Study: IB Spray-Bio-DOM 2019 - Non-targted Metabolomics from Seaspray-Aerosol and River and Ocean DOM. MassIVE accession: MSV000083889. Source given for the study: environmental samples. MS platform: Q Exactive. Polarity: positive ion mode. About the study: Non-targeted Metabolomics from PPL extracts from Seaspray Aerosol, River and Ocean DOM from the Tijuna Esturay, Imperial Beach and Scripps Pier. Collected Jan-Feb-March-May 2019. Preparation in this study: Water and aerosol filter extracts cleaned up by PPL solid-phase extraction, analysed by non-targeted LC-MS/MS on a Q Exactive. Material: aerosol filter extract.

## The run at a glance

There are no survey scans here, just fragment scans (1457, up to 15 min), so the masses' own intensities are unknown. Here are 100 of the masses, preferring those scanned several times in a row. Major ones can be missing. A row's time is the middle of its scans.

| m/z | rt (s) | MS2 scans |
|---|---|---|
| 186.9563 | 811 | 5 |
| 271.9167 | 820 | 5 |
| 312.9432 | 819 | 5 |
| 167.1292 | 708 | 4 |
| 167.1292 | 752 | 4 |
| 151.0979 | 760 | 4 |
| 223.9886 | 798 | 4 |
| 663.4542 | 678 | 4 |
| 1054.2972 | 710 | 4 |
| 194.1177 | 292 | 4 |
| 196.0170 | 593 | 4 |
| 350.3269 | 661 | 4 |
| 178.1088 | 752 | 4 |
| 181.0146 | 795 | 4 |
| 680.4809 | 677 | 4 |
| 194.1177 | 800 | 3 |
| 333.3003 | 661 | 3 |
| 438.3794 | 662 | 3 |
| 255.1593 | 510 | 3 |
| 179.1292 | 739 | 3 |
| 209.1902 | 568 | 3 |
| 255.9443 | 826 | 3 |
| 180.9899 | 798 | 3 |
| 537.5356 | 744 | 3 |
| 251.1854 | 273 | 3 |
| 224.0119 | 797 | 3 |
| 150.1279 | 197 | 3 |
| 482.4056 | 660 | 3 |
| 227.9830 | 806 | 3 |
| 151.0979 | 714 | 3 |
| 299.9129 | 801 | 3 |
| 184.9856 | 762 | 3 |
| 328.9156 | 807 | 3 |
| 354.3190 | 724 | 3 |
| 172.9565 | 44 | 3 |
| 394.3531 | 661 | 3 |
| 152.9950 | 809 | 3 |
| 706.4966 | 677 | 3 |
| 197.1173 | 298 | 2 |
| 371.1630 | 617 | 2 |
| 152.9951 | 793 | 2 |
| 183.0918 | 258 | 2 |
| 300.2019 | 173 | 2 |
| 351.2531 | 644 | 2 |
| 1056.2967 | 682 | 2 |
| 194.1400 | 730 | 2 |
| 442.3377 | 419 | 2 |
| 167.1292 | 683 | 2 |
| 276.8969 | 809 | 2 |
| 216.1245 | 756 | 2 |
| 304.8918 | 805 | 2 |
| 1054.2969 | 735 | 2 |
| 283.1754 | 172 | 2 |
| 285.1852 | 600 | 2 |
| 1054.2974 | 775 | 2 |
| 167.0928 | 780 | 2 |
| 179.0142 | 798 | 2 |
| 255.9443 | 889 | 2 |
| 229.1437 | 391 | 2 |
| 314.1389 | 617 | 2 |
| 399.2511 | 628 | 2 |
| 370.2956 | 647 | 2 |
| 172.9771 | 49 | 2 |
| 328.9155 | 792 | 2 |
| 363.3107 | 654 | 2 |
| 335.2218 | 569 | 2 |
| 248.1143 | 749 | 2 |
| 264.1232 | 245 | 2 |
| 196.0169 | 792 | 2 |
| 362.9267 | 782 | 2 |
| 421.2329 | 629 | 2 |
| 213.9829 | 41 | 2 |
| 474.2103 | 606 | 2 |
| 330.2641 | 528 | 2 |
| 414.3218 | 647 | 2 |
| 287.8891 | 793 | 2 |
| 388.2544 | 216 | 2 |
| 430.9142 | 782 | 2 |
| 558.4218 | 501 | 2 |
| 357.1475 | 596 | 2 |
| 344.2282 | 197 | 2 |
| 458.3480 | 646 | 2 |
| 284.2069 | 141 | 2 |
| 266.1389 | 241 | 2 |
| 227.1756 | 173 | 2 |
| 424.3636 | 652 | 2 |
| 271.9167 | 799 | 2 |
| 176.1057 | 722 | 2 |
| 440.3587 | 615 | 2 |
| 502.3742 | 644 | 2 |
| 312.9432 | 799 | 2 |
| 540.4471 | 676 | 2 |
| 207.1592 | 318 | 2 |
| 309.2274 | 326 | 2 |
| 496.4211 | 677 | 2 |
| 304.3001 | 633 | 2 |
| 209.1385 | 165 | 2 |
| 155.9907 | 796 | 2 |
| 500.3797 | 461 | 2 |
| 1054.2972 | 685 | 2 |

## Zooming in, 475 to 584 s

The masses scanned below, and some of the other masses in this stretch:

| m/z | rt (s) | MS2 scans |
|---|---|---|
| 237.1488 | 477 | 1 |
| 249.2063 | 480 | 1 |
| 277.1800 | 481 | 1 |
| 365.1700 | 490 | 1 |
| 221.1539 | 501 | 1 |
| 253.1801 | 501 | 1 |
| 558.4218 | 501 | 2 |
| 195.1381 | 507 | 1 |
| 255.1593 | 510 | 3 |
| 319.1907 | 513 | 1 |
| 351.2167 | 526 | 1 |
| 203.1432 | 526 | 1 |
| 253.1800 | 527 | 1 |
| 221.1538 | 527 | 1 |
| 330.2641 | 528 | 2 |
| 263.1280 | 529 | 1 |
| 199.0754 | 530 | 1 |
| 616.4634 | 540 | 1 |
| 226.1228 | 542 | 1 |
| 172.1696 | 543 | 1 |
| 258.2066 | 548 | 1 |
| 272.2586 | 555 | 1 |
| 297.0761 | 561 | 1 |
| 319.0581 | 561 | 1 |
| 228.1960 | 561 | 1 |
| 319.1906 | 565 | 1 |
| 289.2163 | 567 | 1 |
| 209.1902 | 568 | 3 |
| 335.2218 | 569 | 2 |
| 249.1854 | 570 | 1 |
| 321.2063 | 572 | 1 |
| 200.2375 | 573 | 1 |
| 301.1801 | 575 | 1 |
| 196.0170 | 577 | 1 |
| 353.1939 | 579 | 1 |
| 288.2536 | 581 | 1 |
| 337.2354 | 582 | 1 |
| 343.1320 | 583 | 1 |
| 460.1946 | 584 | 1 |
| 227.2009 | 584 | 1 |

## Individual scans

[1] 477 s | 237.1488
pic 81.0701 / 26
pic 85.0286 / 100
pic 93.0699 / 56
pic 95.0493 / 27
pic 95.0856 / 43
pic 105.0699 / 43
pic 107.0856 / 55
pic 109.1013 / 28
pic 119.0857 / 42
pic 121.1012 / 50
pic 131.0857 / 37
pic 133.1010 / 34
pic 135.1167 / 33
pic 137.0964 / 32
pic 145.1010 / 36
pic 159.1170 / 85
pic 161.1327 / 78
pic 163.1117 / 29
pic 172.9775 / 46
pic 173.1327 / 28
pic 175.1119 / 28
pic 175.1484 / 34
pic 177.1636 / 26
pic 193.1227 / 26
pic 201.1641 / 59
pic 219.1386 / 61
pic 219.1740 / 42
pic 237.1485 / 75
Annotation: Ion formula C14H21O3+; adduct and structure open. Estimated probability 0.99.
Peak formulas, by exact mass: m/z 237.1485 C14H21O3+ (precursor); m/z 219.1386 C14H19O2+ (H2O lost); m/z 193.1227 C12H17O2+ (C2H4O lost); m/z 175.1484 C13H19+ (CH2O3 lost); m/z 175.1119 C12H15O+ (C2H6O2 lost); m/z 173.1327 C13H17+ (CH2O2 + H2O lost); m/z 163.1117 C11H15O+ (C3H6O2 lost); m/z 161.1327 C12H17+ (C2H4O3 lost); m/z 159.1170 C12H15+ (C2H6O3 lost); m/z 145.1010 C11H13+ (C3H8O3 lost); m/z 137.0964 C9H13O+; m/z 135.1167 C10H15+; m/z 133.1010 C10H13+; m/z 131.0857 C10H11+; m/z 121.1012 C9H13+; m/z 119.0857 C9H11+; m/z 109.1013 C8H13+; m/z 107.0856 C8H11+; m/z 105.0699 C8H9+; m/z 95.0856 C7H11+; m/z 95.0493 C6H7O+; m/z 93.0699 C7H9+; m/z 85.0286 C4H5O2+; m/z 81.0701 C6H9+

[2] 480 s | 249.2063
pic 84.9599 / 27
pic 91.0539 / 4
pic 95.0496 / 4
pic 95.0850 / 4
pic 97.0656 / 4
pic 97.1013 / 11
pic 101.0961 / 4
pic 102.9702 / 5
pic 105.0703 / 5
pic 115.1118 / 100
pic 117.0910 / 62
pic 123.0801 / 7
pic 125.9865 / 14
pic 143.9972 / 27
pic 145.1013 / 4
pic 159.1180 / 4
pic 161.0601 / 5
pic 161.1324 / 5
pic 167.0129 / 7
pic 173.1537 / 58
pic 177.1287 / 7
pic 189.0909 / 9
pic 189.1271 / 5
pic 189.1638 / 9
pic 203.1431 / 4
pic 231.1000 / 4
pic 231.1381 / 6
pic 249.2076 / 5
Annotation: Likely formula C13H28O4 ([M+H]+, ion C13H29O4+). Estimated probability 0.96. Likely class: Organooxygen compounds.
Peak formulas, by exact mass: m/z 249.2076 C13H29O4+ (precursor); m/z 173.1537 C10H21O2+ (C3H8O2 lost); m/z 161.1324 C12H17+; m/z 123.0801 C8H11O+; m/z 117.0910 C6H13O2+; m/z 115.1118 C7H15O+; m/z 105.0703 C8H9+; m/z 101.0961 C6H13O+; m/z 97.1013 C7H13+; m/z 95.0850 C7H11+; m/z 95.0496 C6H7O+; m/z 91.0539 C7H7+

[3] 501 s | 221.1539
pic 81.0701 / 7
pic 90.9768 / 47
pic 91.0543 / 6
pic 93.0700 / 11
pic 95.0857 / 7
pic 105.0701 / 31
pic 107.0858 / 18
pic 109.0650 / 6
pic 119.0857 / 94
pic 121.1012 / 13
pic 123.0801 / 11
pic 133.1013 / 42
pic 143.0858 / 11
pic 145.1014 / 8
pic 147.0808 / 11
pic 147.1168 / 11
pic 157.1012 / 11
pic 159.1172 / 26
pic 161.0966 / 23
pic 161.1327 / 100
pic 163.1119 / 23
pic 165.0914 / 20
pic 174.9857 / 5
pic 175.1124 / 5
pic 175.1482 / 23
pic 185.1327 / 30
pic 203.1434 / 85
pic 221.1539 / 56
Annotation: Ion formula C14H21O2+; adduct and structure open. Estimated probability 1.00.
Peak formulas, by exact mass: m/z 221.1539 C14H21O2+ (precursor); m/z 203.1434 C14H19O+ (H2O lost); m/z 185.1327 C14H17+ (2 H2O lost); m/z 175.1482 C13H19+ (CH2O2 lost); m/z 175.1124 C12H15O+ (C2H6O lost); m/z 165.0914 C10H13O2+ (C4H8 lost); m/z 163.1119 C11H15O+ (C3H6O lost); m/z 161.1327 C12H17+ (C2H4O2 lost); m/z 161.0966 C11H13O+ (C3H8O lost); m/z 159.1172 C12H15+ (C2H6O2 lost); m/z 157.1012 C12H13+; m/z 147.1168 C11H15+ (C3H6O2 lost); m/z 147.0808 C10H11O+ (C4H10O lost); m/z 145.1014 C11H13+ (C3H8O2 lost); m/z 143.0858 C11H11+; m/z 133.1013 C10H13+ (C4H8O2 lost); m/z 123.0801 C8H11O+ (C6H10O lost); m/z 121.1012 C9H13+; m/z 119.0857 C9H11+; m/z 109.0650 C7H9O+; m/z 107.0858 C8H11+; m/z 105.0701 C8H9+; m/z 95.0857 C7H11+; m/z 93.0700 C7H9+; m/z 91.0543 C7H7+; m/z 81.0701 C6H9+

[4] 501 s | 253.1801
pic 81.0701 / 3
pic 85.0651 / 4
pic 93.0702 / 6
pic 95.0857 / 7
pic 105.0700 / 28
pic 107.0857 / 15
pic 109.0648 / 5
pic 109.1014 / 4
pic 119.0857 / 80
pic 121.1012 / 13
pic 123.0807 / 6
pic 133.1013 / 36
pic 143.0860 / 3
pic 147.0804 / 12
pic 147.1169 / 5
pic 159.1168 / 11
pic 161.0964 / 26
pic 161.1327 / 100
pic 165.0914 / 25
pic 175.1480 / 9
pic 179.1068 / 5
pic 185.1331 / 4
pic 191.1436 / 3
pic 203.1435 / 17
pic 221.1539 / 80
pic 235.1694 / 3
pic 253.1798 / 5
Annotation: Ion formula C15H25O3+; adduct and structure open. Estimated probability 1.00.
Peak formulas, by exact mass: m/z 253.1798 C15H25O3+ (precursor); m/z 221.1539 C14H21O2+ (CH4O lost); m/z 203.1435 C14H19O+; m/z 179.1068 C11H15O2+ (C4H10O lost); m/z 175.1480 C13H19+ (C2H6O3 lost); m/z 165.0914 C10H13O2+ (C5H12O lost); m/z 161.1327 C12H17+ (C3H8O3 lost); m/z 159.1168 C12H15+; m/z 147.1169 C11H15+; m/z 133.1013 C10H13+; m/z 123.0807 C8H11O+; m/z 121.1012 C9H13+; m/z 119.0857 C9H11+; m/z 109.0648 C7H9O+; m/z 107.0857 C8H11+; m/z 105.0700 C8H9+; m/z 95.0857 C7H11+; m/z 93.0702 C7H9+

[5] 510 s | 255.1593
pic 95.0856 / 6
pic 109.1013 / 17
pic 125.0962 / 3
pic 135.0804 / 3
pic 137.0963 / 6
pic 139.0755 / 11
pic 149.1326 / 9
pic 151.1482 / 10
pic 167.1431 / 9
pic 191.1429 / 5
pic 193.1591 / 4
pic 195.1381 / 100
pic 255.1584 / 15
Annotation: Ion formula C14H23O4+; adduct and structure open. Estimated probability 0.99.
Peak formulas, by exact mass: m/z 255.1584 C14H23O4+ (precursor); m/z 195.1381 C12H19O2+ (C2H4O2 lost); m/z 191.1429 C13H19O+ (CH2O2 + H2O lost); m/z 167.1431 C11H19O+ (C3H4O3 lost); m/z 151.1482 C11H19+; m/z 149.1326 C11H17+; m/z 139.0755 C8H11O2+; m/z 137.0963 C9H13O+; m/z 109.1013 C8H13+; m/z 95.0856 C7H11+

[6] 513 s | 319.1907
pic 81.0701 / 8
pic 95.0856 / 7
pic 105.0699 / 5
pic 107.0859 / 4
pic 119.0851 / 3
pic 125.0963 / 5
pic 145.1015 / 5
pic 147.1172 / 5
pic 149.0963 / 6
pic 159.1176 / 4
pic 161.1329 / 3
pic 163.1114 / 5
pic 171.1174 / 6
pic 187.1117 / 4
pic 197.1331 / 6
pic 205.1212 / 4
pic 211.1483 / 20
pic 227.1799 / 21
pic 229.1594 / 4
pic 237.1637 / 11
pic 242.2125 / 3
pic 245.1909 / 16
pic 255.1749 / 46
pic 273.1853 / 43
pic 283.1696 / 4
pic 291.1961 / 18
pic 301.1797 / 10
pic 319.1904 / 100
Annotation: Ion formula C19H27O4+; adduct and structure open. Estimated probability 1.00.
Peak formulas, by exact mass: m/z 319.1904 C19H27O4+ (precursor); m/z 301.1797 C19H25O3+ (H2O lost); m/z 291.1961 C18H27O3+ (CO lost); m/z 283.1696 C19H23O2+ (2 H2O lost); m/z 273.1853 C18H25O2+ (CH2O2 lost); m/z 255.1749 C18H23O+ (CH2O2 + H2O lost); m/z 245.1909 C17H25O+ (C2H2O3 lost); m/z 237.1637 C18H21+; m/z 229.1594 C16H21O+ (C3H6O3 lost); m/z 227.1799 C17H23+ (C2H4O4 lost); m/z 211.1483 C16H19+; m/z 197.1331 C15H17+; m/z 187.1117 C13H15O+; m/z 171.1174 C13H15+; m/z 163.1114 C11H15O+; m/z 161.1329 C12H17+; m/z 159.1176 C12H15+; m/z 149.0963 C10H13O+; m/z 147.1172 C11H15+; m/z 145.1015 C11H13+; m/z 125.0963 C8H13O+; m/z 119.0851 C9H11+; m/z 107.0859 C8H11+; m/z 105.0699 C8H9+; m/z 95.0856 C7H11+; m/z 81.0701 C6H9+

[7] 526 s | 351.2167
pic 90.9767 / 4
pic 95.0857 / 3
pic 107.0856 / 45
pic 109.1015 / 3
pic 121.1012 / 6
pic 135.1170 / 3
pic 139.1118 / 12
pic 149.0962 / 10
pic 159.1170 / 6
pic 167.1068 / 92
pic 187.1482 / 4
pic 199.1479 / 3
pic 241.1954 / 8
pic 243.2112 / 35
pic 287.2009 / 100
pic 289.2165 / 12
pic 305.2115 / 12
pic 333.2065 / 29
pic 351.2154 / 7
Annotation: Ion formula C20H31O5+; adduct and structure open. Estimated probability 1.00.
Peak formulas, by exact mass: m/z 351.2154 C20H31O5+ (precursor); m/z 333.2065 C20H29O4+ (H2O lost); m/z 305.2115 C19H29O3+ (CH2O2 lost); m/z 289.2165 C19H29O2+ (CH2O3 lost); m/z 287.2009 C19H27O2+ (CH2O2 + H2O lost); m/z 243.2112 C18H27+; m/z 241.1954 C18H25+; m/z 187.1482 C14H19+; m/z 167.1068 C10H15O2+; m/z 159.1170 C12H15+; m/z 149.0962 C10H13O+; m/z 139.1118 C9H15O+; m/z 121.1012 C9H13+; m/z 107.0856 C8H11+

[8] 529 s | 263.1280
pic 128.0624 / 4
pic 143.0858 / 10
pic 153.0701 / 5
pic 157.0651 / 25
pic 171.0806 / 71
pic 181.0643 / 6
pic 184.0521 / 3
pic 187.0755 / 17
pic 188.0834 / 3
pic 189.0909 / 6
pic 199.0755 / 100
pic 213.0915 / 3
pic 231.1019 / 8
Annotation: Ion formula C15H19O4+; adduct and structure open. Estimated probability 1.00.
Peak formulas, by exact mass: m/z 231.1019 C14H15O3+ (CH4O lost); m/z 199.0755 C13H11O2+; m/z 189.0909 C12H13O2+ (C3H6O2 lost); m/z 187.0755 C12H11O2+ (C3H8O2 lost); m/z 181.0643 C13H9O+; m/z 171.0806 C12H11O+ (C3H8O3 lost); m/z 157.0651 C11H9O+; m/z 153.0701 C12H9+; m/z 143.0858 C11H11+

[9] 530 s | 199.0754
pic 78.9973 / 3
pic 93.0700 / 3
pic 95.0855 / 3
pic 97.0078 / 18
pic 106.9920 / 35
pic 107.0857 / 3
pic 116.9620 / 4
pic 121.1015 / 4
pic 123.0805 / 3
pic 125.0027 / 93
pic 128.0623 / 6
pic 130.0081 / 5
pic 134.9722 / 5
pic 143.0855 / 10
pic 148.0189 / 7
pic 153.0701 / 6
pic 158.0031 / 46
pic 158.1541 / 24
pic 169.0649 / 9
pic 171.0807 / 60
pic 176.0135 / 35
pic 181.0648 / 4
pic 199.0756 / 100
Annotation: Likely calcium adduct ion: CaC7H15N2O2+. Estimated probability 0.63.

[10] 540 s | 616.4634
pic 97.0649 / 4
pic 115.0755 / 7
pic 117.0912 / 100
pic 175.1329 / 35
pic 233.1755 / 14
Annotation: PPG (10), CC(O)COC(C)COC(C)COC(C)COC(C)COC(C)COC(C)COC(C)COC(C)COC(C)CO or a close isomer (C30H62O11, [M+NH4]+). Estimated probability 0.93. Likely class: Organooxygen compounds.
Peak formulas, by exact mass: m/z 233.1755 C12H25O4+; m/z 175.1329 C9H19O3+; m/z 117.0912 C6H13O2+; m/z 115.0755 C6H11O2+; m/z 97.0649 C6H9O+
Possible structures for C30H62O11 [M+NH4]+ (probability): PPG (10), CC(O)COC(C)COC(C)COC(C)COC(C)COC(C)COC(C)COC(C)COC(C)COC(C)CO (0.47); CC(O)COC(C)COC(C)COC(C)COC(C)COCC(C)OCC(C)OCC(C)OCC(C)OCC(C)O (0.10); not listed (0.43)

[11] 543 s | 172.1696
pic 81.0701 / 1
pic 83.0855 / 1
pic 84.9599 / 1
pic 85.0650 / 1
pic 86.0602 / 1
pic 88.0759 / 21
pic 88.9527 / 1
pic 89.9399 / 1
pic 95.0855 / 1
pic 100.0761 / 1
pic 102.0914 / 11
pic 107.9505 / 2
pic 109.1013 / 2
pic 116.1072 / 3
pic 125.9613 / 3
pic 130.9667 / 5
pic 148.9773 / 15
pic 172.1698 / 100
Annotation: Likely formula C10H21NO ([M+H]+, ion C10H22NO+). Estimated probability 0.99.
Peak formulas, by exact mass: m/z 172.1698 C10H22NO+ (precursor); m/z 116.1072 C6H14NO+ (C4H8 lost); m/z 109.1013 C8H13+; m/z 102.0914 C5H12NO+ (C5H10 lost); m/z 95.0855 C7H11+; m/z 88.0759 C4H10NO+ (C6H12 lost); m/z 86.0602 C4H8NO+ (C6H14 lost); m/z 83.0855 C6H11+ (C4H11NO lost)
Possible structures for C10H21NO [M+H]+ (probability): Decanamide, CCCCCCCCCC(N)=O (0.12); N,N-Dimethyloctanamide, CCCCCCCC(=O)N(C)C (0.07); not listed (0.81)

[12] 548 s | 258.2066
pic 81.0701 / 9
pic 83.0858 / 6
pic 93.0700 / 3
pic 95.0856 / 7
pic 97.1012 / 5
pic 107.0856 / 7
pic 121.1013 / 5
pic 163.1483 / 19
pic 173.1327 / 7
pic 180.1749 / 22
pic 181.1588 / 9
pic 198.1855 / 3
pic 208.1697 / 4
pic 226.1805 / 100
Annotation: Likely formula C14H27NO3 ([M+H]+, ion C14H28NO3+). Estimated probability 0.99. Likely class: Fatty Acyls.
Peak formulas, by exact mass: m/z 226.1805 C13H24NO2+ (CH4O lost); m/z 181.1588 C12H21O+ (C2H7NO2 lost); m/z 180.1749 C12H22N+ (C2H6O3 lost); m/z 173.1327 C13H17+; m/z 163.1483 C12H19+; m/z 121.1013 C9H13+; m/z 107.0856 C8H11+; m/z 97.1012 C7H13+; m/z 95.0856 C7H11+; m/z 83.0858 C6H11+; m/z 81.0701 C6H9+
Possible structures for C14H27NO3 [M+H]+ (probability): COC(=O)CCCCCCCCCCCC(N)=O (in silico) (0.09); 14-amino-14-oxotetradecanoic acid, NC(=O)CCCCCCCCCCCCC(=O)O (in silico) (0.03); not listed (0.88)

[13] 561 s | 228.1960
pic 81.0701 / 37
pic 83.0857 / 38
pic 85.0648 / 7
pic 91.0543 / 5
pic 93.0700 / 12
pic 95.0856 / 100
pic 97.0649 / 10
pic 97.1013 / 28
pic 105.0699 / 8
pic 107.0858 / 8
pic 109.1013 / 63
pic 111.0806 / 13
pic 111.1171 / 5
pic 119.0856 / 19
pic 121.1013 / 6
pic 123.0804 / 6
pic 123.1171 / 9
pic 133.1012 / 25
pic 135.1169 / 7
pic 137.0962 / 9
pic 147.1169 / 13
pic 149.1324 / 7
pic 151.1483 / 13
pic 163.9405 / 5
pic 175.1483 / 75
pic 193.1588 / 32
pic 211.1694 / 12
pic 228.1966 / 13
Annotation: Ion formula C13H26NO2+; adduct and structure open. Estimated probability 1.00. Likely class: Fatty Acyls.
Peak formulas, by exact mass: m/z 228.1966 C13H26NO2+ (precursor); m/z 211.1694 C13H23O2+ (NH3 lost); m/z 193.1588 C13H21O+ (H2O + NH3 lost); m/z 175.1483 C13H19+ (2 H2O + NH3 lost); m/z 151.1483 C11H19+ (C2H7NO2 lost); m/z 149.1324 C11H17+; m/z 147.1169 C11H15+; m/z 135.1169 C10H15+; m/z 133.1012 C10H13+; m/z 123.1171 C9H15+; m/z 123.0804 C8H11O+; m/z 121.1013 C9H13+; m/z 119.0856 C9H11+; m/z 111.1171 C8H15+; m/z 111.0806 C7H11O+; m/z 109.1013 C8H13+; m/z 107.0858 C8H11+; m/z 105.0699 C8H9+; m/z 97.1013 C7H13+; m/z 97.0649 C6H9O+; m/z 95.0856 C7H11+; m/z 93.0700 C7H9+; m/z 91.0543 C7H7+; m/z 85.0648 C5H9O+; m/z 83.0857 C6H11+; m/z 81.0701 C6H9+

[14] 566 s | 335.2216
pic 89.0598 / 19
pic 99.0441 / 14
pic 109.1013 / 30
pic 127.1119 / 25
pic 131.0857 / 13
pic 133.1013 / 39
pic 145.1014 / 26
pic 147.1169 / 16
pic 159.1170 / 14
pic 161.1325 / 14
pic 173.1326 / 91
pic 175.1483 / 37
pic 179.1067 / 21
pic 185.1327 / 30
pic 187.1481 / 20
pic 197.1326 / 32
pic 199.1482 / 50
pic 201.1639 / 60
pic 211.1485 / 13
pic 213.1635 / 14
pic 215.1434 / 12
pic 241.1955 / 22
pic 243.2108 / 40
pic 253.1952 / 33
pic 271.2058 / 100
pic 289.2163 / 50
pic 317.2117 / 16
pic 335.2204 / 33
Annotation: Likely formula C20H30O4 ([M+H]+, ion C20H31O4+). Estimated probability 0.96.
Peak formulas, by exact mass: m/z 335.2204 C20H31O4+ (precursor); m/z 317.2117 C20H29O3+ (H2O lost); m/z 289.2163 C19H29O2+ (CH2O2 lost); m/z 271.2058 C19H27O+ (CH2O2 + H2O lost); m/z 253.1952 C19H25+; m/z 243.2108 C18H27+ (C2H4O4 lost); m/z 241.1955 C18H25+ (C2H6O4 lost); m/z 215.1434 C15H19O+; m/z 213.1635 C16H21+; m/z 201.1639 C15H21+; m/z 199.1482 C15H19+; m/z 187.1481 C14H19+; m/z 185.1327 C14H17+; m/z 179.1067 C11H15O2+; m/z 175.1483 C13H19+; m/z 173.1326 C13H17+; m/z 161.1325 C12H17+; m/z 159.1170 C12H15+; m/z 147.1169 C11H15+; m/z 145.1014 C11H13+; m/z 133.1013 C10H13+; m/z 131.0857 C10H11+; m/z 127.1119 C8H15O+; m/z 109.1013 C8H13+; m/z 99.0441 C5H7O2+

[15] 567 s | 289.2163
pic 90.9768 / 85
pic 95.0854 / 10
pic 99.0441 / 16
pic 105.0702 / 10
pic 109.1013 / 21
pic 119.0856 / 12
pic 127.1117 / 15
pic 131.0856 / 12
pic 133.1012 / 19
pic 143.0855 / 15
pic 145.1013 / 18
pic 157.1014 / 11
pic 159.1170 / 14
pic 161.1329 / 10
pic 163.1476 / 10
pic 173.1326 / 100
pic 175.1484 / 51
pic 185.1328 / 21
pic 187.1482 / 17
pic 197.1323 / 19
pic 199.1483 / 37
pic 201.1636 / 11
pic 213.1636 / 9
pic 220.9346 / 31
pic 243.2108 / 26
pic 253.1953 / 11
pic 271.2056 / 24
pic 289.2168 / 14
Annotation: Ion formula C19H29O2+; adduct and structure open. Estimated probability 1.00.
Peak formulas, by exact mass: m/z 289.2168 C19H29O2+ (precursor); m/z 271.2056 C19H27O+ (H2O lost); m/z 253.1953 C19H25+ (2 H2O lost); m/z 243.2108 C18H27+ (CH2O2 lost); m/z 213.1636 C16H21+ (C3H8O2 lost); m/z 201.1636 C15H21+ (C4H8O2 lost); m/z 199.1483 C15H19+ (C4H10O2 lost); m/z 187.1482 C14H19+; m/z 185.1328 C14H17+; m/z 175.1484 C13H19+; m/z 173.1326 C13H17+; m/z 163.1476 C12H19+; m/z 161.1329 C12H17+; m/z 159.1170 C12H15+; m/z 157.1014 C12H13+; m/z 145.1013 C11H13+; m/z 143.0855 C11H11+; m/z 133.1012 C10H13+; m/z 131.0856 C10H11+; m/z 127.1117 C8H15O+; m/z 119.0856 C9H11+; m/z 109.1013 C8H13+; m/z 105.0702 C8H9+; m/z 99.0441 C5H7O2+; m/z 95.0854 C7H11+

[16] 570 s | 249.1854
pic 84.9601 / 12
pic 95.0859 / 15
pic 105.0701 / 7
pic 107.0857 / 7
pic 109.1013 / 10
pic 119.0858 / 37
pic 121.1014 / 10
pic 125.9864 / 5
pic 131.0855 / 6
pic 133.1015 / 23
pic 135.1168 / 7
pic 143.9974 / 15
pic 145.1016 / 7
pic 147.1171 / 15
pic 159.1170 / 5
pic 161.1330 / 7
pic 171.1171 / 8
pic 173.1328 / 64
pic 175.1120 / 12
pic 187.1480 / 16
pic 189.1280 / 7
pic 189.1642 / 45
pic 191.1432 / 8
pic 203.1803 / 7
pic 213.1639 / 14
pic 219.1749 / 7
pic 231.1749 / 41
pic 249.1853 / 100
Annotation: Ion formula C16H25O2+; adduct and structure open. Estimated probability 1.00.
Peak formulas, by exact mass: m/z 249.1853 C16H25O2+ (precursor); m/z 231.1749 C16H23O+ (H2O lost); m/z 219.1749 C15H23O+ (CH2O lost); m/z 213.1639 C16H21+ (2 H2O lost); m/z 203.1803 C15H23+ (CH2O2 lost); m/z 191.1432 C13H19O+ (C3H6O lost); m/z 189.1642 C14H21+ (C2H4O2 lost); m/z 189.1280 C13H17O+ (C3H8O lost); m/z 187.1480 C14H19+ (C2H6O2 lost); m/z 175.1120 C12H15O+ (C4H10O lost); m/z 173.1328 C13H17+ (C3H8O2 lost); m/z 171.1171 C13H15+; m/z 161.1330 C12H17+ (C4H8O2 lost); m/z 159.1170 C12H15+ (C4H10O2 lost); m/z 147.1171 C11H15+; m/z 145.1016 C11H13+; m/z 135.1168 C10H15+; m/z 133.1015 C10H13+; m/z 131.0855 C10H11+; m/z 121.1014 C9H13+; m/z 119.0858 C9H11+; m/z 109.1013 C8H13+; m/z 107.0857 C8H11+; m/z 105.0701 C8H9+; m/z 95.0859 C7H11+

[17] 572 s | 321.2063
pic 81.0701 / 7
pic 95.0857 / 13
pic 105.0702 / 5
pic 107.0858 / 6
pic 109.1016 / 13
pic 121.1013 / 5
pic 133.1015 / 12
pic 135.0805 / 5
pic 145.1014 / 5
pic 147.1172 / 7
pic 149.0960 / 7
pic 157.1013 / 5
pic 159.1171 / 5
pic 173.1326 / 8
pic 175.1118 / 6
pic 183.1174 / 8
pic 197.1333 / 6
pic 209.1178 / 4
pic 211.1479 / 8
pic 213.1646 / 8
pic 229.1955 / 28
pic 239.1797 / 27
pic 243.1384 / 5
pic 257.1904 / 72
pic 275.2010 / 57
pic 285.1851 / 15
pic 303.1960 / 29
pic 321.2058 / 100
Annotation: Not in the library, but it fragments like a known compound (C=CC1(C)CC(O)C2(CCC3C(C)(C(=O)O)CCCC3(C)C2=O)C1) offset by -14.0157 = -CH2. Ion C19H29O4+, neutral C19H28O4. Probably one CH2 fewer (demethylated form or lower homolog); the site is not known. The link is tentative.
Peak formulas, by exact mass: m/z 321.2058 C19H29O4+ (precursor); m/z 303.1960 C19H27O3+ (H2O lost); m/z 285.1851 C19H25O2+ (2 H2O lost); m/z 275.2010 C18H27O2+ (CH2O2 lost); m/z 257.1904 C18H25O+ (CH2O2 + H2O lost); m/z 239.1797 C18H23+; m/z 229.1955 C17H25+ (C2H4O4 lost); m/z 213.1646 C16H21+; m/z 211.1479 C16H19+; m/z 173.1326 C13H17+; m/z 159.1171 C12H15+; m/z 157.1013 C12H13+; m/z 149.0960 C10H13O+; m/z 147.1172 C11H15+; m/z 145.1014 C11H13+; m/z 135.0805 C9H11O+; m/z 133.1015 C10H13+; m/z 121.1013 C9H13+; m/z 109.1016 C8H13+; m/z 107.0858 C8H11+; m/z 105.0702 C8H9+; m/z 95.0857 C7H11+

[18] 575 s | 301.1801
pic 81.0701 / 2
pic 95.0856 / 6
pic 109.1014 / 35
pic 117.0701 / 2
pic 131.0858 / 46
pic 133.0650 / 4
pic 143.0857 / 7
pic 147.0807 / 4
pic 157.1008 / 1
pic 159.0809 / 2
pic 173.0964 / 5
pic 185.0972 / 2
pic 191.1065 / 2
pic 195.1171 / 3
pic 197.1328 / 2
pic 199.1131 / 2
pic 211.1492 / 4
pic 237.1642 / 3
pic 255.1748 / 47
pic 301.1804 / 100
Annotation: Likely formula C19H24O3 ([M+H]+, ion C19H25O3+). Estimated probability 0.96. Likely class: Prenol lipids.
Peak formulas, by exact mass: m/z 301.1804 C19H25O3+ (precursor); m/z 255.1748 C18H23O+ (CH2O2 lost); m/z 237.1642 C18H21+ (CH2O2 + H2O lost); m/z 211.1492 C16H19+ (C3H6O3 lost); m/z 195.1171 C15H15+; m/z 191.1065 C12H15O2+; m/z 185.0972 C13H13O+; m/z 173.0964 C12H13O+; m/z 159.0809 C11H11O+; m/z 147.0807 C10H11O+; m/z 143.0857 C11H11+; m/z 133.0650 C9H9O+; m/z 131.0858 C10H11+; m/z 117.0701 C9H9+; m/z 109.1014 C8H13+; m/z 95.0856 C7H11+; m/z 81.0701 C6H9+
Possible structures for C19H24O3 [M+H]+ (probability): Angustanoic acid G, CC(=O)c1ccc2c(c1)CCC1C(C)(C(=O)O)CCCC21C (0.49); not listed (0.51)

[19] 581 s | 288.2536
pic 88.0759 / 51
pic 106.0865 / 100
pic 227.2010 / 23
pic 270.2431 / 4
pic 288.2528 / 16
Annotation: Lauryl diethanolamide, CCCCCCCCCCCC(=O)N(CCO)CCO or a close isomer (C16H33NO3, [M+H]+). Estimated probability 0.99. Likely class: Fatty Acyls.
Peak formulas, by exact mass: m/z 288.2528 C16H34NO3+ (precursor); m/z 270.2431 C16H32NO2+ (H2O lost); m/z 227.2010 C14H27O2+ (C2H7NO lost); m/z 106.0865 C4H12NO2+; m/z 88.0759 C4H10NO+
Possible structures for C16H33NO3 [M+H]+ (probability): Lauryl diethanolamide, CCCCCCCCCCCC(=O)N(CCO)CCO (0.16); not listed (0.84)

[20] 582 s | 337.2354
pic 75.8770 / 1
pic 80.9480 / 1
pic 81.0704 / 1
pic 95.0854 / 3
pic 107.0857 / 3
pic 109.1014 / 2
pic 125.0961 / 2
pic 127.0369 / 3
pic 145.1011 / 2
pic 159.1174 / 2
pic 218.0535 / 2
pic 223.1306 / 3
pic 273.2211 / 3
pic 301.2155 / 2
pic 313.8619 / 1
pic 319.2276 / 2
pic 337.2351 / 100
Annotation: Best ion formula, uncertain: C18H34NaO4+. Estimated probability 0.55.
Peak formulas, by exact mass: m/z 337.2351 C18H34NaO4+ (precursor); m/z 223.1306 C11H20NaO3+; m/z 159.1174 C12H15+; m/z 145.1011 C11H13+; m/z 127.0369 C4H8NaO3+; m/z 125.0961 C8H13O+; m/z 109.1014 C8H13+; m/z 107.0857 C8H11+; m/z 95.0854 C7H11+; m/z 81.0704 C6H9+

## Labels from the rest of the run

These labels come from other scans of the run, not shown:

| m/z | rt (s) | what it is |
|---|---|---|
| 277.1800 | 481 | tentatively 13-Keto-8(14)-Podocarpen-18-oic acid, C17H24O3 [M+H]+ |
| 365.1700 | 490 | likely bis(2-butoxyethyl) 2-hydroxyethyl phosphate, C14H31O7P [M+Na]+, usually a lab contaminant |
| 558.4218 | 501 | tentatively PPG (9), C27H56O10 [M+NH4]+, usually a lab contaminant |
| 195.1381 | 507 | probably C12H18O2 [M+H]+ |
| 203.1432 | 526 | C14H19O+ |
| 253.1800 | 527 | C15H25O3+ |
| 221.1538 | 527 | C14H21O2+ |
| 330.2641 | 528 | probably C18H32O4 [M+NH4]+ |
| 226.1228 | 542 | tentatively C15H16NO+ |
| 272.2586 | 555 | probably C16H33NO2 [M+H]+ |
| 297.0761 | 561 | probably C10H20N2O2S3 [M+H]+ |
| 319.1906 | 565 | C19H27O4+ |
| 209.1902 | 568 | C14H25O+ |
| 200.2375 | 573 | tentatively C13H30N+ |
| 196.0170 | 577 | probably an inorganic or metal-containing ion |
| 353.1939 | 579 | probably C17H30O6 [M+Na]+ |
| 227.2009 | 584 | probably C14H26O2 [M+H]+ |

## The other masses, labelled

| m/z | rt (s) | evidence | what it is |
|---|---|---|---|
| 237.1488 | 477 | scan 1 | C14H21O3+ |
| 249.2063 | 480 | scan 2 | probably C13H28O4 [M+H]+ |
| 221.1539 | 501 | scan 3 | C14H21O2+ |
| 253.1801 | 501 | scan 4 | C15H25O3+ |
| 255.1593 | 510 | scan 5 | C14H23O4+ |
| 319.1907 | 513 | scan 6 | C19H27O4+ |
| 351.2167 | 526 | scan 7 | C20H31O5+ |
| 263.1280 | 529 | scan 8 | C15H19O4+ |
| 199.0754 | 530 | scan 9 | probably a calcium adduct ion |
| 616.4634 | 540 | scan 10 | PPG (10) or an isomer, C30H62O11 [M+NH4]+, usually a lab contaminant |
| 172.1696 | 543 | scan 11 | probably C10H21NO [M+H]+ |
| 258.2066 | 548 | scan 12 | probably C14H27NO3 [M+H]+ |
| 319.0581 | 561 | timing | probably [M+Na]+ of the molecule that gives 297.0761 (C10H20N2O2S3) |
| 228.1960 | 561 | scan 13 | C13H26NO2+ |
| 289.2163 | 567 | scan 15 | C19H29O2+ |
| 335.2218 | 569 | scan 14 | probably C20H30O4 [M+H]+ |
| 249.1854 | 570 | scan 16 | C16H25O2+ |
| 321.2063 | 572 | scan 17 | C19H29O4+ |
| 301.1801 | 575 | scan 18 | probably C19H24O3 [M+H]+ |
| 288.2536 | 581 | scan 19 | Lauryl diethanolamide or an isomer, C16H33NO3 [M+H]+, usually a lab contaminant |
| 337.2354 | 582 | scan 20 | tentatively C18H34NaO4+ |
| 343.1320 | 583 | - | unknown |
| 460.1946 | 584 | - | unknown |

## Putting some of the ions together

- At 561 s, 2 masses probably come from one molecule, C10H20N2O2S3: 297.0761 [M+H]+ and 319.0581 [M+Na]+.